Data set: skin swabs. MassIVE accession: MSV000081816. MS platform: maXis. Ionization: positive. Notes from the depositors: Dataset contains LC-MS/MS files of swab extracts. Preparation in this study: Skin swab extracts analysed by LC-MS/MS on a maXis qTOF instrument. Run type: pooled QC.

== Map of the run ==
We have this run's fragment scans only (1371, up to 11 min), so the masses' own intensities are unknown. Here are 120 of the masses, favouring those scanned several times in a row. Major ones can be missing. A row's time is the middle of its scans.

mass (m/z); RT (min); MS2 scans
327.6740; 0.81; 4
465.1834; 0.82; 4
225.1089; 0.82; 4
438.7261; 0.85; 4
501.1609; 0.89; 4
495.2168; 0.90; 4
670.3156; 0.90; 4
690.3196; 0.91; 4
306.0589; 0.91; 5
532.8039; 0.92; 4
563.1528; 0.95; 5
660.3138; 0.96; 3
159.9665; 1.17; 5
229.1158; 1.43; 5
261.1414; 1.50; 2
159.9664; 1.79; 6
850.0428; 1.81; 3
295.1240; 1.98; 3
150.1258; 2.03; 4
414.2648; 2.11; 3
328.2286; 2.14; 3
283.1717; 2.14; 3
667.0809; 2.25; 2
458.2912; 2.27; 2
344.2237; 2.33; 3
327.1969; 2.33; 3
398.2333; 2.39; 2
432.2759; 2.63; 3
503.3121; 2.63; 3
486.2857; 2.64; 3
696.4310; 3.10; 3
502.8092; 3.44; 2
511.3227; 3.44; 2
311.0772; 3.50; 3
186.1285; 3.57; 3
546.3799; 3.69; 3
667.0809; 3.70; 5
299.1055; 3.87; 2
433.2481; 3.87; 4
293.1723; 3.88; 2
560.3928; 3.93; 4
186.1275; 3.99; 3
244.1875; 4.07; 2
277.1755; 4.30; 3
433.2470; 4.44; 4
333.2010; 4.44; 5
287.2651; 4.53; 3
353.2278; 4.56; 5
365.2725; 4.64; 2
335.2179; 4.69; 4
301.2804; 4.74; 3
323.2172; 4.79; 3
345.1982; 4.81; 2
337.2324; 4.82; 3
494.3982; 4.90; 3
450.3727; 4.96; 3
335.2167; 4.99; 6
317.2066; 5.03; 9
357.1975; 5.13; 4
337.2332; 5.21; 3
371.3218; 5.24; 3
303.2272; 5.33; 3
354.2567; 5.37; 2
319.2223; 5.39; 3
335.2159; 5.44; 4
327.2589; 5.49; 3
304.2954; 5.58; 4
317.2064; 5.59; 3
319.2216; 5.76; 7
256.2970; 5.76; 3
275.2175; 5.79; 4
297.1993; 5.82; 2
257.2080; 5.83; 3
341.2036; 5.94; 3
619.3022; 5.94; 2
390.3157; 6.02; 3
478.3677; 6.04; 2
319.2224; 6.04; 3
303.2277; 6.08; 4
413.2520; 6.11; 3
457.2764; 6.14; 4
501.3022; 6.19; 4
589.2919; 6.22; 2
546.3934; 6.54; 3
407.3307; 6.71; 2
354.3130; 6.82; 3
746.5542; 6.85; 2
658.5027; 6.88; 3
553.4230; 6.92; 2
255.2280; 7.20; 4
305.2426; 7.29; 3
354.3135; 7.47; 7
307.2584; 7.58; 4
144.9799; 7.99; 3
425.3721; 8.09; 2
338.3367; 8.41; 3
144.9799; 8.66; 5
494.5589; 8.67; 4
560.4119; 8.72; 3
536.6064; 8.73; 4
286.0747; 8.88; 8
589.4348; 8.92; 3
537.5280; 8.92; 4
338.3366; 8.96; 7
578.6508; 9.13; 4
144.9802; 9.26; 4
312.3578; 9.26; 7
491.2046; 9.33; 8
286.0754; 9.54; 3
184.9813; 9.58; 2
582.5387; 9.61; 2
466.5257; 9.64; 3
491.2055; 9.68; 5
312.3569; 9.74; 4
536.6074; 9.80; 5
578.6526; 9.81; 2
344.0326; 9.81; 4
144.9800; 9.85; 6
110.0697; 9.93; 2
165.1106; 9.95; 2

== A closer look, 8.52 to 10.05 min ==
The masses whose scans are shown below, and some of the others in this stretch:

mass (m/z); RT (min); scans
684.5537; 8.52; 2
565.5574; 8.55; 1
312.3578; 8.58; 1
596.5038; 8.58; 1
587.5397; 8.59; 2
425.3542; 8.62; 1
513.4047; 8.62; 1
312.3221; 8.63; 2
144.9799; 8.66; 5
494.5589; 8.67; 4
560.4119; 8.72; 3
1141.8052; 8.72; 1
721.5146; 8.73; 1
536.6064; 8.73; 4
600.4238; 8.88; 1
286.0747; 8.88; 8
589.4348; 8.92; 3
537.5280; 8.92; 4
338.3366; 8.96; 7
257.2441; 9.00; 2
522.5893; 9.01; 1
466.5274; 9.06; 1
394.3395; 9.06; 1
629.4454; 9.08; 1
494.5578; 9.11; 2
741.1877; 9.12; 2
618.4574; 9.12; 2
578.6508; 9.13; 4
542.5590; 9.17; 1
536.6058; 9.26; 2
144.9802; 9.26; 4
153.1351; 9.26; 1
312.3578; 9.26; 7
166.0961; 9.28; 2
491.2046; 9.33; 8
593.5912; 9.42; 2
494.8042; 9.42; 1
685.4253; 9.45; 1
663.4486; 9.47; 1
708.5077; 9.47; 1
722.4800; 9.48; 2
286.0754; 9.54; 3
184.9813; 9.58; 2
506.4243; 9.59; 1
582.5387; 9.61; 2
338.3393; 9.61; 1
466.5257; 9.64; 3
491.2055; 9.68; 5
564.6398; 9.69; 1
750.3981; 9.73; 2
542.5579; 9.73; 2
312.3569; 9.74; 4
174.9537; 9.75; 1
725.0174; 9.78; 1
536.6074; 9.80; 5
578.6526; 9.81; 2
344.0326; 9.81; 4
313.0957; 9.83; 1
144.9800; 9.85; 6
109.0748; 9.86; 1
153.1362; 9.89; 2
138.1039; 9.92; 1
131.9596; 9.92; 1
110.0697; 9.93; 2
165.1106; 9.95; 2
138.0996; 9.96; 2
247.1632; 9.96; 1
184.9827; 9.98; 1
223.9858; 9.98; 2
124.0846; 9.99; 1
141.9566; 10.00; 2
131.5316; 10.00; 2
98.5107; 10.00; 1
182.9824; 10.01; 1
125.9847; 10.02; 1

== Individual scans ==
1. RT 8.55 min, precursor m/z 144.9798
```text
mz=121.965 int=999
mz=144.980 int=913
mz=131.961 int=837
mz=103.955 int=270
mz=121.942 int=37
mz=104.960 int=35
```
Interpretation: Likely inorganic or metal-containing ion.

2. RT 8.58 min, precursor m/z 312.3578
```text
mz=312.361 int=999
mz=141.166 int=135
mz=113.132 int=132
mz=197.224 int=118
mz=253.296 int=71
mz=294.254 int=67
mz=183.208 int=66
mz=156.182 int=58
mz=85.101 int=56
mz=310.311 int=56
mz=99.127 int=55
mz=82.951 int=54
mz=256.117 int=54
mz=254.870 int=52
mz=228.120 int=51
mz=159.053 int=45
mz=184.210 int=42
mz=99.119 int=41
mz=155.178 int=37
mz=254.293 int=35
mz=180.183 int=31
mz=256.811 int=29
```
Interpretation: By mass alone: 155.178 C11H23+, 85.101 C6H13+. No confident formula. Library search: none.

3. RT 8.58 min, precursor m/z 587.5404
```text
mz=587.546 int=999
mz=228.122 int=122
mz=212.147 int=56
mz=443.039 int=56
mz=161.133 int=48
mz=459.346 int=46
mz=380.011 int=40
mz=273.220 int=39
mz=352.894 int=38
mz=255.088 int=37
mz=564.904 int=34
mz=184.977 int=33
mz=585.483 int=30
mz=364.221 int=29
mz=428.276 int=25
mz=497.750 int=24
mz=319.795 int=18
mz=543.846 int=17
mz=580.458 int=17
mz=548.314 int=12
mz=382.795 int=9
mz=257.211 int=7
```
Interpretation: Ion formula C36H72N2NaO2+; adduct and structure open. Another ion of the same compound would help confirm this.

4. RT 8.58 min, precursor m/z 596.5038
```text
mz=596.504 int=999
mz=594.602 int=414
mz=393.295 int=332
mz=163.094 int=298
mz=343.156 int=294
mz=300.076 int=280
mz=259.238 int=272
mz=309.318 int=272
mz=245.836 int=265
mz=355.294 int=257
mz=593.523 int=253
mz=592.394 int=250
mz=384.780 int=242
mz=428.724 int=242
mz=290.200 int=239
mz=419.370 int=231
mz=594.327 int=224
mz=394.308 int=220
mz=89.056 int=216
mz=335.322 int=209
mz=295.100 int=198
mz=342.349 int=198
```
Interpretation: Ion formula probably C32H70NO8+. A better scan would help confirm this. Much of the strong signal is not assigned to this ion.

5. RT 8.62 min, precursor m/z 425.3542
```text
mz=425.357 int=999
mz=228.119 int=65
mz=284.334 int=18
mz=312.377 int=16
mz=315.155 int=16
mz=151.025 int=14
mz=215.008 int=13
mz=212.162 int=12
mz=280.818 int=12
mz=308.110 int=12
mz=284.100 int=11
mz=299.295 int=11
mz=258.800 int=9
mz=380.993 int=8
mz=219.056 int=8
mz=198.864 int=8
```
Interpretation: Ion formula probably C24H50NaO4+. Another ion of the same compound would help confirm this.

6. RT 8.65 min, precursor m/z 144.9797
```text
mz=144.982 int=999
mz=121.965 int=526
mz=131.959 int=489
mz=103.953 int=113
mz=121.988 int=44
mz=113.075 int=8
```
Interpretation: Likely inorganic or metal-containing ion.

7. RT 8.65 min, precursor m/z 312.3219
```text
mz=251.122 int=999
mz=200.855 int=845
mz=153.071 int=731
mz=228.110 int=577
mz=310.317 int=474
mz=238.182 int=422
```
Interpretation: Ion formula C20H42NO+; adduct and structure open. A better scan would help confirm this.

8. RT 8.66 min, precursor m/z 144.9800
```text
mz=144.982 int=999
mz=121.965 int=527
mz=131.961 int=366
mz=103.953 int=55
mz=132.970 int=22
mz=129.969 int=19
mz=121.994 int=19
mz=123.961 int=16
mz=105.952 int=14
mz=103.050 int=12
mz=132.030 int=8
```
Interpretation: Likely inorganic or metal-containing ion.

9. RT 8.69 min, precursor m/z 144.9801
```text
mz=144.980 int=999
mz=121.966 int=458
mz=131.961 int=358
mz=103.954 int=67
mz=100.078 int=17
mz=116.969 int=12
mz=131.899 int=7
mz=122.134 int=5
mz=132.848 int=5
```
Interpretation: Reads as iron adduct ion (FeC3H7NO2+). A better scan would help confirm this.

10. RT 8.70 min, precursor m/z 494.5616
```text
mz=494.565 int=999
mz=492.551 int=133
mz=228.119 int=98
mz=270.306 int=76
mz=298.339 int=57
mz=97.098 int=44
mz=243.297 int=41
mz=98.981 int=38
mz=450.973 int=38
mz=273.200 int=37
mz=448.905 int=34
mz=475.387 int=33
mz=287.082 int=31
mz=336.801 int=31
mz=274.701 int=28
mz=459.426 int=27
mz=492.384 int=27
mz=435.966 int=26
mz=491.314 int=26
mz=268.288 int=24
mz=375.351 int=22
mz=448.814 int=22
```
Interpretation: Ion formula probably C34H72N+. A better scan would help confirm this.

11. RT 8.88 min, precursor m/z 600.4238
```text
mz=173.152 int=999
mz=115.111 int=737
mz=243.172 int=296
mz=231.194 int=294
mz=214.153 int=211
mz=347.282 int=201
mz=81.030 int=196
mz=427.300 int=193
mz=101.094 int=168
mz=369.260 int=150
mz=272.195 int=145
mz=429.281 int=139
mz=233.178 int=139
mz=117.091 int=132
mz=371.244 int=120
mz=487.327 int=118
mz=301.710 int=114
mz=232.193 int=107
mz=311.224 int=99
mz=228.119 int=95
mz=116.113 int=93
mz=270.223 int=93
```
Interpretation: No confident formula. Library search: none.

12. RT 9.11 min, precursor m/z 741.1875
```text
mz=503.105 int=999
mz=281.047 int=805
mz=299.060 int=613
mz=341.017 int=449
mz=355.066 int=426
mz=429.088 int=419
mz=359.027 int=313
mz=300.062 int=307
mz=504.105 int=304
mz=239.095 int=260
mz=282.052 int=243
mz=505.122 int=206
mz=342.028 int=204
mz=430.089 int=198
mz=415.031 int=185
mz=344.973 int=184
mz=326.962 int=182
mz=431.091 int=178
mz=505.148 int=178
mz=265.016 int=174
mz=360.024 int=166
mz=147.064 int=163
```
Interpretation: Likely siloxane background ion. A better scan would help confirm this.

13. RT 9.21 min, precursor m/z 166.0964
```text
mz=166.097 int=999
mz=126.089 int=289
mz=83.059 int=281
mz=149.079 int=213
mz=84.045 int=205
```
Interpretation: Ion formula probably C8H12N3O+. A better scan would help confirm this.

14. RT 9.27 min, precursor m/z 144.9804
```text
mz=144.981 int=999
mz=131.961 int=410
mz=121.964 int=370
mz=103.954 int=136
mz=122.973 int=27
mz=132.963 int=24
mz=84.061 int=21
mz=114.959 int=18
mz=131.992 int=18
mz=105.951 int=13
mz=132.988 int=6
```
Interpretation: Likely inorganic or metal-containing ion.

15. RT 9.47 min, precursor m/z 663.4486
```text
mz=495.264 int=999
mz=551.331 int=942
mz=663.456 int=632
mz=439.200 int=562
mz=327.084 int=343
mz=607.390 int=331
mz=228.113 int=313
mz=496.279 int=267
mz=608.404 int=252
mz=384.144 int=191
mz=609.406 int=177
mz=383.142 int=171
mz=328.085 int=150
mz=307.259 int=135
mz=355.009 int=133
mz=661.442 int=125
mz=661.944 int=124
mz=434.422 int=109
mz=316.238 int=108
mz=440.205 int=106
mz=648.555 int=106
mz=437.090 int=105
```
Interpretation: [M+H]+ of C42H63O4P. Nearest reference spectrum Tris(2,4-di-tert-butylphenyl)phosphate, C(C)(C)(C)c1cc(C(C)(C)C)ccc1OP(=O)(Oc1ccc(C(C)(C)C)cc1C(C)(C)C)Oc1ccc(C(C)(C)C)cc1C(C)(C)C; the fit is partial, so an isomer is as likely. (Organic acids and derivatives / Organic phosphoric acids and derivatives).
Fragment ions:
  m/z 663.456 C42H64O4P+ precursor
  m/z 607.390 C38H56O4P+ (C4H8 lost)
  m/z 551.331 C34H48O4P+
  m/z 495.264 C30H40O4P+
  m/z 439.200 C26H32O4P+
  m/z 383.142 C22H24O4P+

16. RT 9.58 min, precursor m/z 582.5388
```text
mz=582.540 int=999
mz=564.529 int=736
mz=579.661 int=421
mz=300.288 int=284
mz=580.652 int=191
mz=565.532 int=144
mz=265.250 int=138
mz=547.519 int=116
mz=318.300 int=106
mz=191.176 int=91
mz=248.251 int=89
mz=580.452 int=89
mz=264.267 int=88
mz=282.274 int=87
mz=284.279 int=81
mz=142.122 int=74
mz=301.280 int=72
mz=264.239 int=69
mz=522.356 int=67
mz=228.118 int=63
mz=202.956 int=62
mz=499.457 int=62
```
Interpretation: Likely formula C36H71NO4 ([M+H]+, ion C36H72NO4+). A better scan would help confirm this.
Fragment ions:
  m/z 582.540 C36H72NO4+ precursor
  m/z 564.529 C36H70NO3+ (H2O lost)
  m/z 318.300 C18H40NO3+
  m/z 300.288 C18H38NO2+
  m/z 265.250 C18H33O+
  m/z 264.267 C18H34N+
  m/z 142.122 C8H16NO+

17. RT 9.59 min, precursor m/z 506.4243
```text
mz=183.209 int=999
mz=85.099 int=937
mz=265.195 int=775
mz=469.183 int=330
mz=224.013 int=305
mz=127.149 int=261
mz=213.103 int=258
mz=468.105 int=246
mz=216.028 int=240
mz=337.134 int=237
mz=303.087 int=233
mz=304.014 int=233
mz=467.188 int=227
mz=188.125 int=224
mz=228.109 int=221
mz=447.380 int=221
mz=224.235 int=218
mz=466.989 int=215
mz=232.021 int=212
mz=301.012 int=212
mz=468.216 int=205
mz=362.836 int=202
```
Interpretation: By mass alone: 127.149 C9H19+, 85.099 C6H13+. No confident formula. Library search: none.

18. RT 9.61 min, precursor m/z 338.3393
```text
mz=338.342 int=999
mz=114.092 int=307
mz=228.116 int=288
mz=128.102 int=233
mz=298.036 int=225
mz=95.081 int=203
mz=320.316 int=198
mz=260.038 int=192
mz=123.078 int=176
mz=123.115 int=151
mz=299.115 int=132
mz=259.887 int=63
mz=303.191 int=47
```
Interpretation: Ion formula probably C22H44NO+. A better scan would help confirm this.

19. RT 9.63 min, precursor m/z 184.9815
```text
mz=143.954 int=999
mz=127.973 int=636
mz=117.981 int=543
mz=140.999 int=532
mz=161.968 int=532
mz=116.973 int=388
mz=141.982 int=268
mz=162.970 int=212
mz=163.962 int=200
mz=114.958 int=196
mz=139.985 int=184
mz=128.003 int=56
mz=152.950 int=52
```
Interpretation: Likely inorganic or metal-containing ion.

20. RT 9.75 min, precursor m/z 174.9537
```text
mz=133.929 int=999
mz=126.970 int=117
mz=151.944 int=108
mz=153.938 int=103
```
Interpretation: Likely inorganic or metal-containing ion.

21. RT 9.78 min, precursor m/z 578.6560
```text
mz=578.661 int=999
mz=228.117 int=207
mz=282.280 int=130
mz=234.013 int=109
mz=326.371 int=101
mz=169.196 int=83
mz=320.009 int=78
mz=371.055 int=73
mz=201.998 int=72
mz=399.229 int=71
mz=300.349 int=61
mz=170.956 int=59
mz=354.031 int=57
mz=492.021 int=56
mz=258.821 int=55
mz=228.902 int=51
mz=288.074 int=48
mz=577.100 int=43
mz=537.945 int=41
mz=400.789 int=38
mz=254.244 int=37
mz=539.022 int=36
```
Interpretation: Ion formula probably C40H84N+. A better scan would help confirm this.

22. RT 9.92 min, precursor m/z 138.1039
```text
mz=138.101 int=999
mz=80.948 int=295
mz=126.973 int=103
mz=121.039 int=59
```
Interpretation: Ion formula probably C7H12N3+. A better scan would help confirm this.

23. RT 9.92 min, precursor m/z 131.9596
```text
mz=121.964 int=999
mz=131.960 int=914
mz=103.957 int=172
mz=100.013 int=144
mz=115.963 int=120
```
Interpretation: Likely inorganic or metal-containing ion. A better scan would help confirm this.

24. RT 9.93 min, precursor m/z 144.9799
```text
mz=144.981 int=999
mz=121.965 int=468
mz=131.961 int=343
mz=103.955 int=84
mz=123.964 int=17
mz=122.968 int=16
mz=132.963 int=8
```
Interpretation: Likely inorganic or metal-containing ion.

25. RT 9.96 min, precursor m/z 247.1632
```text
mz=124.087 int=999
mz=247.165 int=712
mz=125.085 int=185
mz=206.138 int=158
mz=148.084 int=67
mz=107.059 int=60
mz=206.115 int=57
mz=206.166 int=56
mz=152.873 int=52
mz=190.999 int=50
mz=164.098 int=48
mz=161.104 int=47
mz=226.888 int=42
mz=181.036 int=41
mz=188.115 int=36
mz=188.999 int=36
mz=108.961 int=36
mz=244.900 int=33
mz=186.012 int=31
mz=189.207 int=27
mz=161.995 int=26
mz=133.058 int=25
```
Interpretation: Ion formula C12H19N6+; adduct and structure open. A better scan would help confirm this.
Fragment ions:
  m/z 247.165 C12H19N6+ precursor
  m/z 206.138 C10H16N5+ (C2H3N lost)
  m/z 124.087 C6H10N3+
  m/z 107.059 C6H7N2+

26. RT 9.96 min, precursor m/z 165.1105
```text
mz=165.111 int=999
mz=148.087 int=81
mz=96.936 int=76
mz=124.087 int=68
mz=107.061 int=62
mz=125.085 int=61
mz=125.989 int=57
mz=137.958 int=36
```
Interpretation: Ion formula probably C6H14N4Na+. A better scan would help confirm this.

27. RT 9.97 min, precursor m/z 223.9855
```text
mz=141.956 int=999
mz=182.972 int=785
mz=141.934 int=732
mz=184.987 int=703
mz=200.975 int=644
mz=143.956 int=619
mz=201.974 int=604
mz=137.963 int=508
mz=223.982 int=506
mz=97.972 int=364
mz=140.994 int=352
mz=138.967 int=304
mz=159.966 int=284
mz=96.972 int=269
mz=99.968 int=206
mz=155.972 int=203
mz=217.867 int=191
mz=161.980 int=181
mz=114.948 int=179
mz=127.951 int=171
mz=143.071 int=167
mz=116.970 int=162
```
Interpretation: Likely inorganic or metal-containing ion. A better scan would help confirm this.

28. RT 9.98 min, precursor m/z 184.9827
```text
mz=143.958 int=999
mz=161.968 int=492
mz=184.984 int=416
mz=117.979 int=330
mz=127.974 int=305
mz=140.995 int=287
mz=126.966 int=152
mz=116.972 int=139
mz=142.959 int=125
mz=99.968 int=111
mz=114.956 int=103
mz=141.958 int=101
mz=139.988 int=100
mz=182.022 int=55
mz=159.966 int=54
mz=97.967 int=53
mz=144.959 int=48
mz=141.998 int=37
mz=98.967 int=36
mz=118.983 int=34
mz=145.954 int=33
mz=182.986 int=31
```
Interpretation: Likely inorganic or metal-containing ion.

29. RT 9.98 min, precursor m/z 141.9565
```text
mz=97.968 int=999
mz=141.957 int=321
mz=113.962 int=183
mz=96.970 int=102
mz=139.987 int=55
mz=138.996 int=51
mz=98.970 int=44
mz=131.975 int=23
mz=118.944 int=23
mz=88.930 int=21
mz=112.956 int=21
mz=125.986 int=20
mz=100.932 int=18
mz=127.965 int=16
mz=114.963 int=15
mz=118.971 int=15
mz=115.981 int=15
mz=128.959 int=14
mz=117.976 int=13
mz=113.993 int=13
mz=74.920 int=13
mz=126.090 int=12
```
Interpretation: Likely inorganic or metal-containing ion.

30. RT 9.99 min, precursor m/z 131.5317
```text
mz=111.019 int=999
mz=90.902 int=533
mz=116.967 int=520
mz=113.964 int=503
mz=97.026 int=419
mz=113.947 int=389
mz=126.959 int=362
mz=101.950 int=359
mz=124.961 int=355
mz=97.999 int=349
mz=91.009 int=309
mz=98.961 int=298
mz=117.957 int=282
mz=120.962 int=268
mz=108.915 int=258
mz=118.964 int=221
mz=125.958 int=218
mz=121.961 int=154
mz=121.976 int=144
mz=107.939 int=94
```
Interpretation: Likely inorganic or metal-containing ion. A better scan would help confirm this.

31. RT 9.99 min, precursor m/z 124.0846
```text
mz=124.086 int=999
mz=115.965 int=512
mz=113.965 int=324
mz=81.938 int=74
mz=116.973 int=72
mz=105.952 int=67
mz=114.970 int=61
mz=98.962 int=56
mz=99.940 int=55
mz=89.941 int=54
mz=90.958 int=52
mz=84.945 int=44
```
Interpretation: Likely inorganic or metal-containing ion. A better scan would help confirm this.

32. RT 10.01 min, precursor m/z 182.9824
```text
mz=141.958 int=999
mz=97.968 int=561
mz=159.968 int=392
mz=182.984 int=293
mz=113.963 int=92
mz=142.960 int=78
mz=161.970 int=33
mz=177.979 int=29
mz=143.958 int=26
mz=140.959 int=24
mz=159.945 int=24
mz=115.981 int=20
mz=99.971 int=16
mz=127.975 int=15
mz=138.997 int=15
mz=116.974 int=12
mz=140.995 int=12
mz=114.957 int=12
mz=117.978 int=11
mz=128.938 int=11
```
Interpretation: Likely inorganic or metal-containing ion.

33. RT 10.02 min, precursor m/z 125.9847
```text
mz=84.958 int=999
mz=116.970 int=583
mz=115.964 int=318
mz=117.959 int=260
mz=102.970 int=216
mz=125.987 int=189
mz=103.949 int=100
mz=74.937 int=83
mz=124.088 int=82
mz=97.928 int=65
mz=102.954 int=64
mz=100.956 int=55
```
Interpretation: Likely inorganic or metal-containing ion.

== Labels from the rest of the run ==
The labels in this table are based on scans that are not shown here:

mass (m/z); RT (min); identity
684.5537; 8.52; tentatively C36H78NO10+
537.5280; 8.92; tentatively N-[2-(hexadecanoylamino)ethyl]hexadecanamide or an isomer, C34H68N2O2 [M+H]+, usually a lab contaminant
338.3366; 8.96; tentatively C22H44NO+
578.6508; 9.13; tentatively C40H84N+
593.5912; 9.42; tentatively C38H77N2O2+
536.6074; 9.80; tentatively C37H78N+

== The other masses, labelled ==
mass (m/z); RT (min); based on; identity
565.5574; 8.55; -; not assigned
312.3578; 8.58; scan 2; not assigned
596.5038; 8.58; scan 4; tentatively C32H70NO8+ (the spectrum may be mixed)
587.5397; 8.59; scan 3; probably C36H72N2NaO2+
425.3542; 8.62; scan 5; tentatively C24H50NaO4+
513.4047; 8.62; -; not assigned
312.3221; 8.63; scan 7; probably C20H42NO+
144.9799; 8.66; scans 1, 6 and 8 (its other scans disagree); probably an inorganic or metal-containing ion
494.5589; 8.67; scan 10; tentatively C34H72N+
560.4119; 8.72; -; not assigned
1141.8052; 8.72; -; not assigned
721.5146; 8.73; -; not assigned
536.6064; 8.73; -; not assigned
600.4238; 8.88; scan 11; not assigned
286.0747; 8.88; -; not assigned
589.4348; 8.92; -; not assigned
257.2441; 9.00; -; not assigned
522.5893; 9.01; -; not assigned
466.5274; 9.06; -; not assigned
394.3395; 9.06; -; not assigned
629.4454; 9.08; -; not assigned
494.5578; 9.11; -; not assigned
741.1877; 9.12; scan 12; probably a siloxane background ion
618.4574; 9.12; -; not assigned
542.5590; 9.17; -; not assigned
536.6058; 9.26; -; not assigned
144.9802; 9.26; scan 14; probably an inorganic or metal-containing ion
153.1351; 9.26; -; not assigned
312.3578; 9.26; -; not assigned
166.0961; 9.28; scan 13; tentatively C8H12N3O+
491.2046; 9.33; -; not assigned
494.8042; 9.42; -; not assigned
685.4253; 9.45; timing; probably [M+Na]+ of the molecule that gives 663.4486 (tentatively Tris(2,4-di-tert-butylphenyl)phosphate or an isomer), usually a lab contaminant
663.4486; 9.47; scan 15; tentatively Tris(2,4-di-tert-butylphenyl)phosphate or an isomer, C42H63O4P [M+H]+, usually a lab contaminant
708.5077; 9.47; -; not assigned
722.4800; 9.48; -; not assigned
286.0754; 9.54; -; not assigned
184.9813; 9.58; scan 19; probably an inorganic or metal-containing ion
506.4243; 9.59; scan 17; not assigned
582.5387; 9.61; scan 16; probably C36H71NO4 [M+H]+
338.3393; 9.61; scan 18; tentatively C22H44NO+
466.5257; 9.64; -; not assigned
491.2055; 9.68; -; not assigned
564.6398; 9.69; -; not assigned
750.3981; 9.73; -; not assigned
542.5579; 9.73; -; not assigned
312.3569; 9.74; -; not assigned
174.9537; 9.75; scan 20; probably an inorganic or metal-containing ion
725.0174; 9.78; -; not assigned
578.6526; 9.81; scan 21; tentatively C40H84N+
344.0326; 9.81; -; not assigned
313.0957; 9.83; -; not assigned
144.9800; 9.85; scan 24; probably an inorganic or metal-containing ion
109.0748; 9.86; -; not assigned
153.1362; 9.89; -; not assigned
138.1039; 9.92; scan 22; tentatively C7H12N3+
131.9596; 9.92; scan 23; probably an inorganic or metal-containing ion
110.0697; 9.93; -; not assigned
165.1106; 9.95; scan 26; tentatively C6H14N4Na+
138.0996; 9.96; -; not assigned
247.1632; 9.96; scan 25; probably C12H19N6+
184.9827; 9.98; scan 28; probably an inorganic or metal-containing ion
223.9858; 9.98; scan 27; probably an inorganic or metal-containing ion
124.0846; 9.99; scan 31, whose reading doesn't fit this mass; not assigned
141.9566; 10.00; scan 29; probably an inorganic or metal-containing ion
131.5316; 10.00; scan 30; probably an inorganic or metal-containing ion
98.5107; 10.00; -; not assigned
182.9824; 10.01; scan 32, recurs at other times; probably an inorganic or metal-containing ion (perhaps background, or a peak's tail)
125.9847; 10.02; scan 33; probably an inorganic or metal-containing ion

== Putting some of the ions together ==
- At 9.47 min, 2 masses probably come from one molecule, tentatively Tris(2,4-di-tert-butylphenyl)phosphate or an isomer (C42H63O4P), usually a lab contaminant: 663.4486 [M+H]+ and 685.4253 [M+Na]+.